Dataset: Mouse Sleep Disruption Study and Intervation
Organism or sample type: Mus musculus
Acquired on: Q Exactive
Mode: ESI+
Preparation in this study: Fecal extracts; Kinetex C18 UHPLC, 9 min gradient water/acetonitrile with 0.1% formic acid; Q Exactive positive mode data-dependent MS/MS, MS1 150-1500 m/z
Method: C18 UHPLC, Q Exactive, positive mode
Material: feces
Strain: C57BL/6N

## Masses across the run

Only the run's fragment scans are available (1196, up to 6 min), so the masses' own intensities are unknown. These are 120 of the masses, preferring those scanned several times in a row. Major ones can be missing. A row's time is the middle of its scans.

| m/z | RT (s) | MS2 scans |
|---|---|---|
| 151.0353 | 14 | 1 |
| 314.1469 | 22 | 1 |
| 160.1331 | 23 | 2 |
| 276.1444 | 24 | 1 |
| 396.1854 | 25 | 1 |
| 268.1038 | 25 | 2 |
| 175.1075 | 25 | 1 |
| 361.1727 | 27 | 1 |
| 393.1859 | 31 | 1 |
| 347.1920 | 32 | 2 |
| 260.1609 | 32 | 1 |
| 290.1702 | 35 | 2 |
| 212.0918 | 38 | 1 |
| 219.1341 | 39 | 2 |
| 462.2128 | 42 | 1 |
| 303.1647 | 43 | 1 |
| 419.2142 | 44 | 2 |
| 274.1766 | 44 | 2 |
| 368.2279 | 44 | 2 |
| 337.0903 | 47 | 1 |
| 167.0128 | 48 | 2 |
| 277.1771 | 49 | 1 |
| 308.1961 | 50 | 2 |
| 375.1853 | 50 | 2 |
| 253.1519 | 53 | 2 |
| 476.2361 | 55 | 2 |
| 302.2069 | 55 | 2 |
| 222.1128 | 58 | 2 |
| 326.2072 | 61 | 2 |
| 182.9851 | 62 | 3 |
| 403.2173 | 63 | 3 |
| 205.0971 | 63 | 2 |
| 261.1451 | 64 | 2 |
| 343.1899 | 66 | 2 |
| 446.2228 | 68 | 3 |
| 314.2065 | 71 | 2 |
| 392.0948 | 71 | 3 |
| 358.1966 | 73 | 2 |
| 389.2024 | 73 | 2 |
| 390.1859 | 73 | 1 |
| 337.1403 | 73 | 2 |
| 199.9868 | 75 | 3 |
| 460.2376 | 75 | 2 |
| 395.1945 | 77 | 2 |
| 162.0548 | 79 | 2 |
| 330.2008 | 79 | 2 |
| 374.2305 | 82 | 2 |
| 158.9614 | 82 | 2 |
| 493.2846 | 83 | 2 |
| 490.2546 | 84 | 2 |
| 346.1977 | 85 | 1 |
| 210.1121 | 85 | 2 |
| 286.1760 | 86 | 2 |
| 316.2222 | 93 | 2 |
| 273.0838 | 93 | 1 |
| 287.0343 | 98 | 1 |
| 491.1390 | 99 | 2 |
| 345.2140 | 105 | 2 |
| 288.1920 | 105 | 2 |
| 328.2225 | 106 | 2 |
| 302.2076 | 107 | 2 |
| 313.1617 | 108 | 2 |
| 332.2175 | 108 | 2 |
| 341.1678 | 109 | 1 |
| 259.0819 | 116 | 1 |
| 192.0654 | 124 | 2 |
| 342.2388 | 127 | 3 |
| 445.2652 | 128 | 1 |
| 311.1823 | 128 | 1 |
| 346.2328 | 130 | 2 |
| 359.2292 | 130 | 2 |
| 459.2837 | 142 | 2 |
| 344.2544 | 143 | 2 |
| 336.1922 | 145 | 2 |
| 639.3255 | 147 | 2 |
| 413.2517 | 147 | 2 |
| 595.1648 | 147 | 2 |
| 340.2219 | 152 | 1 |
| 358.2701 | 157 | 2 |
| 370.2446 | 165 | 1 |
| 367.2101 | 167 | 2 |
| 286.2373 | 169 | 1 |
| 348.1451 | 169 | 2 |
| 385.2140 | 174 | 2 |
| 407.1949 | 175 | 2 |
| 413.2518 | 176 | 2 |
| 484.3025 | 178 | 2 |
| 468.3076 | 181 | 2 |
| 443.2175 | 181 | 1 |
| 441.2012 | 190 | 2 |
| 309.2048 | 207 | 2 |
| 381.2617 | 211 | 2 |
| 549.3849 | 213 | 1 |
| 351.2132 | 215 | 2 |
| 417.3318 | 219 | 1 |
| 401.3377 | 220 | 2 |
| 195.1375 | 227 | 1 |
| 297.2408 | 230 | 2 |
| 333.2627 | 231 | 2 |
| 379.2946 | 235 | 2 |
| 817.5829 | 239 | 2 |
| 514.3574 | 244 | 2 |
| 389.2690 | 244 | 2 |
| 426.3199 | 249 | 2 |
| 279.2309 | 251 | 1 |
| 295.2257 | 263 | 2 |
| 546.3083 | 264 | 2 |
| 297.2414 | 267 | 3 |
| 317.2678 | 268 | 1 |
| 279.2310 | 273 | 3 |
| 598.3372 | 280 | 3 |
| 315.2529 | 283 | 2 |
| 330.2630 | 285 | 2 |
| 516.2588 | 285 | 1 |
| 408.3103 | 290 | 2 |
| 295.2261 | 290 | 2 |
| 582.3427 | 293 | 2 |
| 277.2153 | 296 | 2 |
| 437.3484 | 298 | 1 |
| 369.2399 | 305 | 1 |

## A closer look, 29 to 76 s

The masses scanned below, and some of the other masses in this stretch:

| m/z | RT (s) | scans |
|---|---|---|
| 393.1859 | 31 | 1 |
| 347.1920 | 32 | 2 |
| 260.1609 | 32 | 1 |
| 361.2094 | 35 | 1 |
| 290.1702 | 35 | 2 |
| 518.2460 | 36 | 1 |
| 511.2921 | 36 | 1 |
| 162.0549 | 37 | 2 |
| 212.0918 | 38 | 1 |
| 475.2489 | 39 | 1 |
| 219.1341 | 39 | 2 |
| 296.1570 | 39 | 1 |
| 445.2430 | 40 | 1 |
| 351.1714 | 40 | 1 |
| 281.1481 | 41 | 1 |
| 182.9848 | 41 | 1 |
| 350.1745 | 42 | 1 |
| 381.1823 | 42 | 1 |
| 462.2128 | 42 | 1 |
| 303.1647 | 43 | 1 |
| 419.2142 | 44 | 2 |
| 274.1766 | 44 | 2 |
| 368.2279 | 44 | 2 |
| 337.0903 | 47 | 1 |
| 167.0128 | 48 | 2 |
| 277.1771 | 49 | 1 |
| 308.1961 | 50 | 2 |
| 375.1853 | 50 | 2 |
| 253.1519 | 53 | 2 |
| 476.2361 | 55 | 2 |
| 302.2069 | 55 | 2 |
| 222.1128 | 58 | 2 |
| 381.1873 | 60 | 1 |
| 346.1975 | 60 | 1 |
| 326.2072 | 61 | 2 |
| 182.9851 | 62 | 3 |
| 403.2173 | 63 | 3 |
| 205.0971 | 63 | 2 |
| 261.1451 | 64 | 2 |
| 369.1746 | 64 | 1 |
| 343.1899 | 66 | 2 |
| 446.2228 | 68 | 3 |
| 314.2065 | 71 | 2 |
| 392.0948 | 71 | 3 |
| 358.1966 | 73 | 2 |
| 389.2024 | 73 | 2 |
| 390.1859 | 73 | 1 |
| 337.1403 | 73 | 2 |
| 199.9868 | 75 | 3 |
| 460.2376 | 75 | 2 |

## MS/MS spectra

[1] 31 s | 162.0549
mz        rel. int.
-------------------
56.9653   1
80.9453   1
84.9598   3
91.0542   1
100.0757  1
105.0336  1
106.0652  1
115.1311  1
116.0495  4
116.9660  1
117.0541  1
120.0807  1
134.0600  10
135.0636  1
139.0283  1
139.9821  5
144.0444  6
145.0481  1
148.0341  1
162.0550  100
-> Ion C9H8NO2+, likely [M+H]+ of C9H7NO2; structure open.
Assigned peaks: m/z 91.0542 C7H7+; m/z 105.0336 C7H5O+; m/z 106.0652 C7H8N+; m/z 116.0495 C8H6N+; m/z 134.0600 C8H8NO+; m/z 144.0444 C9H6NO+; m/z 162.0550 C9H8NO2+ (precursor)
Possible structures for C9H7NO2 [M+H]+ (probability): 2,4-Quinolinediol, Oc1cc(O)c2ccccc2n1 (0.13); 2,3-dihydroisoquinoline-1,4-dione, O=C1CNC(=O)c2ccccc21 (0.04); quinoline-2,6-diol, Oc1ccc2nc(O)ccc2c1 (0.03); 1,2-dihydroisoquinoline-3,4-dione, O=C1NCc2ccccc2C1=O (0.03); not listed (0.77)

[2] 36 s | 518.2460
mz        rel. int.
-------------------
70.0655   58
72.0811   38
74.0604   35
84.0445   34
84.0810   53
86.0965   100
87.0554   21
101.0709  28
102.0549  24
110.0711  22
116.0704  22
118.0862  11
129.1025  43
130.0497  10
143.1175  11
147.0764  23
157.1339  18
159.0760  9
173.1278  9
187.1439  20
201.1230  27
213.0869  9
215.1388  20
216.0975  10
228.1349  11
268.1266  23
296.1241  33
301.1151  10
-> By mass alone: 159.0760 C6H11N2O3+, 157.1339 C8H17N2O+, 130.0497 C5H8NO3+, 129.1025 C6H13N2O+, 118.0862 C5H12NO2+, 116.0704 C5H10NO2+, 102.0549 C4H8NO2+, 101.0709 C4H9N2O+, 87.0554 C3H7N2O+, 86.0965 C5H12N+, 84.0810 C5H10N+, 84.0445 C4H6NO+, 74.0604 C3H8NO+, 72.0811 C4H10N+, 70.0655 C4H8N+.

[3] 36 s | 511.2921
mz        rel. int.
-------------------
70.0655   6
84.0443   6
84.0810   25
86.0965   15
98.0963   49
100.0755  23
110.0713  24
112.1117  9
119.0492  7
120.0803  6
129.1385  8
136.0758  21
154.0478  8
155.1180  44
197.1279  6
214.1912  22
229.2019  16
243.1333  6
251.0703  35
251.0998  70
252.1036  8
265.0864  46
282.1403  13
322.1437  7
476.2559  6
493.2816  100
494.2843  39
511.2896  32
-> Ion C28H39N4O5+, likely [M+H]+ of C28H38N4O5; structure open.
Assigned peaks: m/z 70.0655 C4H8N+; m/z 84.0443 C4H6NO+; m/z 84.0810 C5H10N+; m/z 86.0965 C5H12N+; m/z 98.0963 C6H12N+; m/z 100.0755 C5H10NO+; m/z 110.0713 C5H8N3+; m/z 112.1117 C7H14N+; m/z 119.0492 C8H7O+; m/z 120.0803 C8H10N+; m/z 129.1385 C7H17N2+; m/z 136.0758 C8H10NO+; m/z 155.1180 C8H15N2O+; m/z 197.1279 C10H17N2O2+; m/z 214.1912 C11H24N3O+; m/z 229.2019 C11H25N4O+; m/z 243.1333 C11H19N2O4+; m/z 251.0703 C16H11O3+; m/z 265.0864 C17H13O3+; m/z 322.1437 C20H20NO3+; m/z 476.2559 C28H34N3O4+; m/z 493.2816 C28H37N4O4+; m/z 511.2896 C28H39N4O5+ (precursor)

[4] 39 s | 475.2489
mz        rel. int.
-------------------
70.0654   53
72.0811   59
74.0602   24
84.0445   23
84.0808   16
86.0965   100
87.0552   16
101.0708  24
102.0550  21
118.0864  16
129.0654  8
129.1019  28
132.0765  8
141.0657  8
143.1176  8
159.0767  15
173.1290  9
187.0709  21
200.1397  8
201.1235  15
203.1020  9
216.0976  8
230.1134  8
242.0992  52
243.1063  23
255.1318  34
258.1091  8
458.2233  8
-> Ion formula probably C19H35N6O8+. This scan alone may not settle the call.
Assigned peaks: m/z 70.0654 C4H8N+; m/z 72.0811 C4H10N+; m/z 74.0602 C3H8NO+; m/z 84.0445 C4H6NO+; m/z 84.0808 C5H10N+; m/z 86.0965 C5H12N+; m/z 87.0552 C3H7N2O+; m/z 101.0708 C4H9N2O+; m/z 102.0550 C4H8NO2+; m/z 118.0864 C5H12NO2+; m/z 129.0654 C5H9N2O2+; m/z 129.1019 C6H13N2O+; m/z 132.0765 C4H10N3O2+; m/z 141.0657 C6H9N2O2+; m/z 143.1176 C7H15N2O+; m/z 159.0767 C6H11N2O3+; m/z 173.1290 C8H17N2O2+; m/z 187.0709 C7H11N2O4+; m/z 200.1397 C9H18N3O2+; m/z 201.1235 C9H17N2O3+; m/z 203.1020 C8H15N2O4+; m/z 216.0976 C8H14N3O4+; m/z 230.1134 C9H16N3O4+; m/z 242.0992 C6H16N3O7+; m/z 243.1063 C8H19O8+; m/z 258.1091 C10H16N3O5+; m/z 458.2233 C19H32N5O8+

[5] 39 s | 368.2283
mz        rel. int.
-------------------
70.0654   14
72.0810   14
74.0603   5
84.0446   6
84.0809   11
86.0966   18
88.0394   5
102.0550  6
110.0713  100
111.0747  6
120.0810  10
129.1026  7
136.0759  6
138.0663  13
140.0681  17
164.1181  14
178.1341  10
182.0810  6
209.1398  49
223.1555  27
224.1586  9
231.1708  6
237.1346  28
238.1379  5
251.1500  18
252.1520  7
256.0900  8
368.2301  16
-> Ion C17H30N5O4+, likely [M+H]+ of C17H29N5O4; structure open.
Assigned peaks: m/z 70.0654 C4H8N+; m/z 72.0810 C4H10N+; m/z 74.0603 C3H8NO+; m/z 84.0446 C4H6NO+; m/z 84.0809 C5H10N+; m/z 86.0966 C5H12N+; m/z 88.0394 C3H6NO2+; m/z 102.0550 C4H8NO2+; m/z 110.0713 C5H8N3+; m/z 120.0810 C8H10N+; m/z 129.1026 C6H13N2O+; m/z 136.0759 C8H10NO+; m/z 138.0663 C6H8N3O+; m/z 164.1181 C9H14N3+; m/z 178.1341 C10H16N3+; m/z 182.0810 C9H12NO3+; m/z 209.1398 C10H17N4O+; m/z 223.1555 C11H19N4O+; m/z 231.1708 C11H23N2O3+; m/z 237.1346 C11H17N4O2+; m/z 251.1500 C12H19N4O2+; m/z 368.2301 C17H30N5O4+ (precursor)
Possible structures for C17H29N5O4 [M+H]+ (probability): CCC(C)C(NC(=O)C(NC(=O)C(N)Cc1cnc[nH]1)C(C)C)C(=O)O (0.17); CC(C)CC(NC(=O)C(NC(=O)C(N)Cc1cnc[nH]1)C(C)C)C(=O)O (0.06); not listed (0.77)

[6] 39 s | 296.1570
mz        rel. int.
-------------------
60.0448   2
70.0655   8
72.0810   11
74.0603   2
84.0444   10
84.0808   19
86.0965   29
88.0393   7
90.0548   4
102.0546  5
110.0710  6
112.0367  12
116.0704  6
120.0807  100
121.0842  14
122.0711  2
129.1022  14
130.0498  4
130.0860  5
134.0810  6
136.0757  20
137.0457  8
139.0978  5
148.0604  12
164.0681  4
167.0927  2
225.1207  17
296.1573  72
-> Ion C12H23N3NaO4+, likely [M+Na]+ of C12H23N3O4; structure open.
Assigned peaks: m/z 70.0655 C4H8N+; m/z 72.0810 C4H10N+; m/z 84.0444 C4H6NO+; m/z 84.0808 C5H10N+; m/z 86.0965 C5H12N+; m/z 88.0393 C3H6NO2+; m/z 102.0546 C4H8NO2+; m/z 110.0710 C5H8N3+; m/z 112.0367 C3H7NNaO2+; m/z 116.0704 C5H10NO2+; m/z 120.0807 C8H10N+; m/z 129.1022 C6H13N2O+; m/z 130.0498 C5H8NO3+; m/z 130.0860 C6H12NO2+; m/z 134.0810 C5H12NO3+; m/z 136.0757 C8H10NO+; m/z 148.0604 C5H10NO4+; m/z 164.0681 C7H11NNaO2+; m/z 225.1207 C9H18N2NaO3+; m/z 296.1573 C12H23N3NaO4+ (precursor)

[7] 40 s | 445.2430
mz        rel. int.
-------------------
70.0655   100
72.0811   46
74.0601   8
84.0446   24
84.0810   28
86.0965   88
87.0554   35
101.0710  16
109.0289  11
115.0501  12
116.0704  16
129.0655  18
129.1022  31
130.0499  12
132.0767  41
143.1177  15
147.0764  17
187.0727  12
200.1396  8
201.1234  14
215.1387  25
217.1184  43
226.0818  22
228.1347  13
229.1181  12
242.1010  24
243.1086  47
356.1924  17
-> Ion formula probably C18H33N6O7+. This scan alone may not settle the call.
Assigned peaks: m/z 70.0655 C4H8N+; m/z 72.0811 C4H10N+; m/z 74.0601 C3H8NO+; m/z 84.0446 C4H6NO+; m/z 84.0810 C5H10N+; m/z 86.0965 C5H12N+; m/z 87.0554 C3H7N2O+; m/z 101.0710 C4H9N2O+; m/z 109.0289 C6H5O2+; m/z 115.0501 C4H7N2O2+; m/z 116.0704 C5H10NO2+; m/z 129.0655 C5H9N2O2+; m/z 129.1022 C6H13N2O+; m/z 130.0499 C5H8NO3+; m/z 132.0767 C4H10N3O2+; m/z 143.1177 C7H15N2O+; m/z 147.0764 C5H11N2O3+; m/z 187.0727 C8H7N6+; m/z 200.1396 C9H18N3O2+; m/z 201.1234 C9H17N2O3+; m/z 215.1387 C10H19N2O3+; m/z 226.0818 C9H12N3O4+; m/z 228.1347 C10H18N3O3+; m/z 243.1086 C9H15N4O4+; m/z 356.1924 C15H26N5O5+

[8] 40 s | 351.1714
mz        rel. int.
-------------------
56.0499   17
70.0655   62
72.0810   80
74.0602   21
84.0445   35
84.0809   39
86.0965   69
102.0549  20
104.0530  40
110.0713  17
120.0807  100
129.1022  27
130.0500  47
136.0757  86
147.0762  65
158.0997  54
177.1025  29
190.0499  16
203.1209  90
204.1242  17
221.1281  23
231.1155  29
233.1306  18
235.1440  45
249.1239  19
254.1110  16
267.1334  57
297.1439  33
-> By mass alone: 147.0762 C5H11N2O3+, 130.0500 C5H8NO3+, 120.0807 C8H10N+, 102.0549 C4H8NO2+, 86.0965 C5H12N+, 84.0809 C5H10N+, 84.0445 C4H6NO+, 74.0602 C3H8NO+, 72.0810 C4H10N+, 70.0655 C4H8N+, 56.0499 C3H6N+.

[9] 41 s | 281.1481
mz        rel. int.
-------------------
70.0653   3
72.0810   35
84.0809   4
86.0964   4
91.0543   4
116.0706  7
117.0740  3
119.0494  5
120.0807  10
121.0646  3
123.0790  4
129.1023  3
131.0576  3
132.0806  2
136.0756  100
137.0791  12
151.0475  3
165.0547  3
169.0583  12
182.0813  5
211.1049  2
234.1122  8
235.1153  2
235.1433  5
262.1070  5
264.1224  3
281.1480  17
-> [M+H]+ of C14H20N2O4; a weak lead is Val-Tyr, CC(C)C(N)C(=O)NC(Cc1ccc(O)cc1)C(=O)O or something close to it.
Assigned peaks: m/z 72.0810 C4H10N+; m/z 86.0964 C5H12N+; m/z 116.0706 C5H10NO2+; m/z 119.0494 C8H7O+; m/z 120.0807 C8H10N+; m/z 136.0756 C8H10NO+; m/z 182.0813 C9H12NO3+; m/z 234.1122 C13H16NO3+; m/z 235.1433 C13H19N2O2+; m/z 281.1480 C14H21N2O4+ (precursor)
Possible structures for C14H20N2O4 [M+H]+ (probability): Val-Tyr, CC(C)C(N)C(=O)NC(Cc1ccc(O)cc1)C(=O)O (0.21); Tyrosyl-Valine, CC(C)C(NC(=O)C(N)Cc1ccc(O)cc1)C(=O)O (0.05); not listed (0.74)

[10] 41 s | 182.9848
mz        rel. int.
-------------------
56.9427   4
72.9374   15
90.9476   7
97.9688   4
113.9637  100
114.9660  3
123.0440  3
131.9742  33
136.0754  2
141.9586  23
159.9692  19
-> Reads as inorganic or metal-containing ion.

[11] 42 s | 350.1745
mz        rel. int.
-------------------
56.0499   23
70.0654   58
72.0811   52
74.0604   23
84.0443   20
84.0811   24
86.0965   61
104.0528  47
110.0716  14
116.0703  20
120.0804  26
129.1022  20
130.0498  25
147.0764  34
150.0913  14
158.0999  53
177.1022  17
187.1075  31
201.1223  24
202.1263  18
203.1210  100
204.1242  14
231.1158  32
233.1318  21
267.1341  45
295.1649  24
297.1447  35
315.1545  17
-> By mass alone: 130.0498 C5H8NO3+, 120.0804 C8H10N+, 116.0703 C5H10NO2+, 86.0965 C5H12N+, 84.0811 C5H10N+, 84.0443 C4H6NO+, 74.0604 C3H8NO+, 72.0811 C4H10N+, 70.0654 C4H8N+, 56.0499 C3H6N+. Tentative formulas, best first: C14H28N3O5S+ 0.44.

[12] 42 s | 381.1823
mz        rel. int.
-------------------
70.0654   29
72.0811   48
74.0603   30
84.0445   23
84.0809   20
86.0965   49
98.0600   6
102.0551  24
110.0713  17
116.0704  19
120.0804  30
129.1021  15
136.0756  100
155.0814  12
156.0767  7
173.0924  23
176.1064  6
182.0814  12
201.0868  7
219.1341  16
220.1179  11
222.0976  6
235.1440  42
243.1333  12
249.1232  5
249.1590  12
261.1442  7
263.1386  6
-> By mass alone: 120.0804 C8H10N+, 116.0704 C5H10NO2+, 102.0551 C4H8NO2+, 86.0965 C5H12N+, 84.0809 C5H10N+, 84.0445 C4H6NO+, 74.0603 C3H8NO+, 72.0811 C4H10N+, 70.0654 C4H8N+. Tentative formulas, best first: C22H25N2O4+ 0.08.

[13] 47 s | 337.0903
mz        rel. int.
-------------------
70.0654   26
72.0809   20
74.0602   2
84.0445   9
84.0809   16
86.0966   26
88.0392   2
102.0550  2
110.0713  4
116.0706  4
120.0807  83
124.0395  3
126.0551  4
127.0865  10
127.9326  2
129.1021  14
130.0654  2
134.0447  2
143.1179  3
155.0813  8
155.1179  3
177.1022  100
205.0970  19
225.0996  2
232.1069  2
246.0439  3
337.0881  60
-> By mass alone: 120.0807 C8H10N+, 86.0966 C5H12N+, 84.0809 C5H10N+, 84.0445 C4H6NO+, 72.0809 C4H10N+, 70.0654 C4H8N+. Tentative formulas, best first: C10H18N4O7P+ 0.15.

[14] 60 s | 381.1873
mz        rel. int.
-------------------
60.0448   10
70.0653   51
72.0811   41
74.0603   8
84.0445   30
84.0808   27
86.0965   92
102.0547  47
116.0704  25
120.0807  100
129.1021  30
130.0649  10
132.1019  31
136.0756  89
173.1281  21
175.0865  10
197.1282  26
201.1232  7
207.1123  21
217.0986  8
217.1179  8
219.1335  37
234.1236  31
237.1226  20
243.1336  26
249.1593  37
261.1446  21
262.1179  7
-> Ion C15H29N2O9+, likely [M+H]+ of C15H28N2O9; structure open.
Assigned peaks: m/z 60.0448 C2H6NO+; m/z 70.0653 C4H8N+; m/z 72.0811 C4H10N+; m/z 74.0603 C3H8NO+; m/z 84.0445 C4H6NO+; m/z 84.0808 C5H10N+; m/z 86.0965 C5H12N+; m/z 102.0547 C4H8NO2+; m/z 116.0704 C5H10NO2+; m/z 120.0807 C8H10N+; m/z 129.1021 C6H13N2O+; m/z 130.0649 C9H8N+; m/z 132.1019 C6H14NO2+; m/z 136.0756 C8H10NO+; m/z 173.1281 C8H17N2O2+; m/z 175.0865 C10H11N2O+; m/z 197.1282 C10H17N2O2+; m/z 201.1232 C9H17N2O3+; m/z 207.1123 C11H15N2O2+; m/z 217.1179 C9H17N2O4+; m/z 219.1335 C9H19N2O4+; m/z 234.1236 C14H18O3+•; m/z 237.1226 C12H17N2O3+; m/z 243.1336 C11H19N2O4+; m/z 249.1593 C14H21N2O2+; m/z 261.1446 C11H21N2O5+

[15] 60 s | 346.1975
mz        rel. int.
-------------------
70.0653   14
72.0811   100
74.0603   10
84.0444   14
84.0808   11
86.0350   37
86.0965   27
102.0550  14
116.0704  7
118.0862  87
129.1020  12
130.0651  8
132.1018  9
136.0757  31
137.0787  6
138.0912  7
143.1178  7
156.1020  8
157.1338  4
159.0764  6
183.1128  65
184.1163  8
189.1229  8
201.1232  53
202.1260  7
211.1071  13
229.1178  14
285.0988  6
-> [M+H]+ of C15H27N3O6; a weak lead is Glu-Val-Val, CC(C)C(NC(=O)C(NC(=O)C(N)CCC(=O)O)C(C)C)C(=O)O or something close to it. Likely class: Polypeptides.
Assigned peaks: m/z 70.0653 C4H8N+; m/z 72.0811 C4H10N+; m/z 74.0603 C3H8NO+; m/z 84.0444 C4H6NO+; m/z 84.0808 C5H10N+; m/z 86.0965 C5H12N+; m/z 102.0550 C4H8NO2+; m/z 116.0704 C5H10NO2+; m/z 118.0862 C5H12NO2+; m/z 129.1020 C6H13N2O+; m/z 130.0651 C9H8N+; m/z 132.1018 C6H14NO2+; m/z 136.0757 C8H10NO+; m/z 138.0912 C8H12NO+; m/z 143.1178 C7H15N2O+; m/z 156.1020 C8H14NO2+; m/z 159.0764 C6H11N2O3+; m/z 183.1128 C9H15N2O2+; m/z 189.1229 C8H17N2O3+; m/z 201.1232 C9H17N2O3+; m/z 211.1071 C10H15N2O3+; m/z 229.1178 C10H17N2O4+

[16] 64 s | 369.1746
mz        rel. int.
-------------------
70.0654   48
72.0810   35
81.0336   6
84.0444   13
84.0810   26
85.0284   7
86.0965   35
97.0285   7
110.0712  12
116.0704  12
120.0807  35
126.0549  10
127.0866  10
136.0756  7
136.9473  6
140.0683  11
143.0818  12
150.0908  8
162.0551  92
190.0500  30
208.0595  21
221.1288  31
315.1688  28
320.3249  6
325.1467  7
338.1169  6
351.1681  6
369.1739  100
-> Ion C14H26N4NaO6+, likely [M+Na]+ of C14H26N4O6; structure open. Another ion of the same compound would help confirm this.
Assigned peaks: m/z 70.0654 C4H8N+; m/z 72.0810 C4H10N+; m/z 81.0336 C5H5O+; m/z 84.0444 C4H6NO+; m/z 84.0810 C5H10N+; m/z 85.0284 C4H5O2+; m/z 86.0965 C5H12N+; m/z 97.0285 C5H5O2+; m/z 110.0712 C5H8N3+; m/z 116.0704 C5H10NO2+; m/z 120.0807 C8H10N+; m/z 126.0549 C6H8NO2+; m/z 127.0866 C6H11N2O+; m/z 136.0756 C8H10NO+; m/z 140.0683 C5H11NNaO2+; m/z 143.0818 C6H11N2O2+; m/z 150.0908 C9H12NO+; m/z 162.0551 C9H8NO2+; m/z 190.0500 C10H8NO3+; m/z 221.1288 C12H17N2O2+; m/z 325.1467 C12H22N4NaO5+; m/z 369.1739 C14H26N4NaO6+ (precursor)

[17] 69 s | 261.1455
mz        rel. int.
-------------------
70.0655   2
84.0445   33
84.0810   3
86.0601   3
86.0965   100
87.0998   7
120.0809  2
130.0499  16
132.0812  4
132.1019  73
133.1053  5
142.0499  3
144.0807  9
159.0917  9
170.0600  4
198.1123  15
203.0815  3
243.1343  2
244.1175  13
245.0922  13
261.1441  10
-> Putatively gamma-Glutamylleucine (C11H20N2O5, [M+H]+): OC(=O)C(CC(C)C)NC(=O)CCC(N)C(=O)O A positional isomer or stereoisomer could give the same spectrum.
Assigned peaks: m/z 84.0445 C4H6NO+; m/z 86.0601 C4H8NO+; m/z 86.0965 C5H12N+; m/z 130.0499 C5H8NO3+; m/z 132.1019 C6H14NO2+; m/z 142.0499 C6H8NO3+; m/z 198.1123 C10H16NO3+; m/z 243.1343 C11H19N2O4+; m/z 244.1175 C11H18NO5+; m/z 261.1441 C11H21N2O5+ (precursor)

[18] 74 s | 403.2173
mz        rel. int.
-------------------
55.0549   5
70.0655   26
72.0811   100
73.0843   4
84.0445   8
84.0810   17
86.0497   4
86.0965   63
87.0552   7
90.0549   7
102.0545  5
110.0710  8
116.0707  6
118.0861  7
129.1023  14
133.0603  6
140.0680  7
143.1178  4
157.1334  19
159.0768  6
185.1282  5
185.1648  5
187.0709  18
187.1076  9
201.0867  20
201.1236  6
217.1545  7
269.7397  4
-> Ion C17H31N4O7+, likely [M+H]+ of C17H30N4O7; structure open. Likely class: Polypeptides.
Assigned peaks: m/z 55.0549 C4H7+; m/z 70.0655 C4H8N+; m/z 72.0811 C4H10N+; m/z 84.0445 C4H6NO+; m/z 84.0810 C5H10N+; m/z 86.0965 C5H12N+; m/z 87.0552 C3H7N2O+; m/z 90.0549 C3H8NO2+; m/z 102.0545 C4H8NO2+; m/z 110.0710 C5H8N3+; m/z 116.0707 C5H10NO2+; m/z 118.0861 C5H12NO2+; m/z 129.1023 C6H13N2O+; m/z 133.0603 C4H9N2O3+; m/z 143.1178 C7H15N2O+; m/z 157.1334 C8H17N2O+; m/z 159.0768 C6H11N2O3+; m/z 185.1282 C9H17N2O2+; m/z 185.1648 C10H21N2O+; m/z 187.0709 C7H11N2O4+; m/z 187.1076 C8H15N2O3+; m/z 201.0867 C8H13N2O4+; m/z 201.1236 C9H17N2O3+; m/z 217.1545 C10H21N2O3+

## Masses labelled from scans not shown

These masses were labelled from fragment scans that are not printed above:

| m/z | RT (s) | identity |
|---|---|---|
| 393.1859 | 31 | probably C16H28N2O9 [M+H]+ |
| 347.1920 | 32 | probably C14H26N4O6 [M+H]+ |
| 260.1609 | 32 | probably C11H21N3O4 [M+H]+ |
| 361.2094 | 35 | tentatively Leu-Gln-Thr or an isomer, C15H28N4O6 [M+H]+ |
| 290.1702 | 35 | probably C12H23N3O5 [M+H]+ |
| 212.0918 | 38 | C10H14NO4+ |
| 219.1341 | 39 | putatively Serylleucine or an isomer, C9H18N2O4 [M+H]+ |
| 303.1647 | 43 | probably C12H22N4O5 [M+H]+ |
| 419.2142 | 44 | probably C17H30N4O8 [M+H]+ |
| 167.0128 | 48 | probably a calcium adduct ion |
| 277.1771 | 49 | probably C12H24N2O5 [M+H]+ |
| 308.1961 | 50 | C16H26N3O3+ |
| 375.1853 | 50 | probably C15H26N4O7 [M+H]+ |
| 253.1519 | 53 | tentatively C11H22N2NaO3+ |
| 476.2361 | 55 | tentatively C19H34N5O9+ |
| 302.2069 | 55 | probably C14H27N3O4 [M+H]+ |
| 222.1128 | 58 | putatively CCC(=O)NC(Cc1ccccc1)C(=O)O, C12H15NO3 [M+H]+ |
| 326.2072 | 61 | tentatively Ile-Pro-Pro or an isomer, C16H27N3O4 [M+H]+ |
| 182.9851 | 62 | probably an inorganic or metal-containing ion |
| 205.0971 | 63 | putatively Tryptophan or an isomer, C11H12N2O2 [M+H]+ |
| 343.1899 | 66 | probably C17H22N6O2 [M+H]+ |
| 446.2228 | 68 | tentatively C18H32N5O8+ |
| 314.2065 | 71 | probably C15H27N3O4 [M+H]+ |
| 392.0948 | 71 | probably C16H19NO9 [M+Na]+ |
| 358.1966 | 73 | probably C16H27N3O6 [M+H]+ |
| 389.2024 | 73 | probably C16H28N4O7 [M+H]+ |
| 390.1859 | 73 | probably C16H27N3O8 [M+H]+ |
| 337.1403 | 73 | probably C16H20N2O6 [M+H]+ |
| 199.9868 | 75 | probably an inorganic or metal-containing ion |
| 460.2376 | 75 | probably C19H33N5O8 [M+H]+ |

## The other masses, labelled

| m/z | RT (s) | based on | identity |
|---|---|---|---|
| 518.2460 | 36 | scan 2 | unassigned |
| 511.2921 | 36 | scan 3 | probably C28H38N4O5 [M+H]+ |
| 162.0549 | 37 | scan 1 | probably C9H7NO2 [M+H]+ |
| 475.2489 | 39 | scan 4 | tentatively C19H35N6O8+ |
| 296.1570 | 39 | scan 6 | probably C12H23N3O4 [M+Na]+ |
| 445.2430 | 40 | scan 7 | tentatively C18H33N6O7+ |
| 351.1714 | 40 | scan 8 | unassigned |
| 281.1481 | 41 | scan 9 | tentatively Val-Tyr or an isomer, C14H20N2O4 [M+H]+ |
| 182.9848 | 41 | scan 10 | probably an inorganic or metal-containing ion |
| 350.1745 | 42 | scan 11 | unassigned |
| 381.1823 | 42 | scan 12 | unassigned |
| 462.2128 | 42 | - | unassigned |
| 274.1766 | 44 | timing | probably [M+H]+ of the molecule that gives 296.1570 (C12H23N3O4) |
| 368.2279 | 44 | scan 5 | probably C17H29N5O4 [M+H]+ |
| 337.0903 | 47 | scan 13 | unassigned |
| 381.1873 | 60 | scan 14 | probably C15H28N2O9 [M+H]+ |
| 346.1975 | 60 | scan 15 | tentatively Glu-Val-Val or an isomer, C15H27N3O6 [M+H]+ |
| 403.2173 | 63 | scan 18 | probably C17H30N4O7 [M+H]+ |
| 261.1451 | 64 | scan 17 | putatively gamma-Glutamylleucine or an isomer, C11H20N2O5 [M+H]+ |
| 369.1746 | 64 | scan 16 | probably C14H26N4O6 [M+Na]+ |

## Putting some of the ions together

- At 39 s, 2 masses probably come from one molecule, C12H23N3O4: 296.1570 [M+Na]+ and 274.1766 [M+H]+.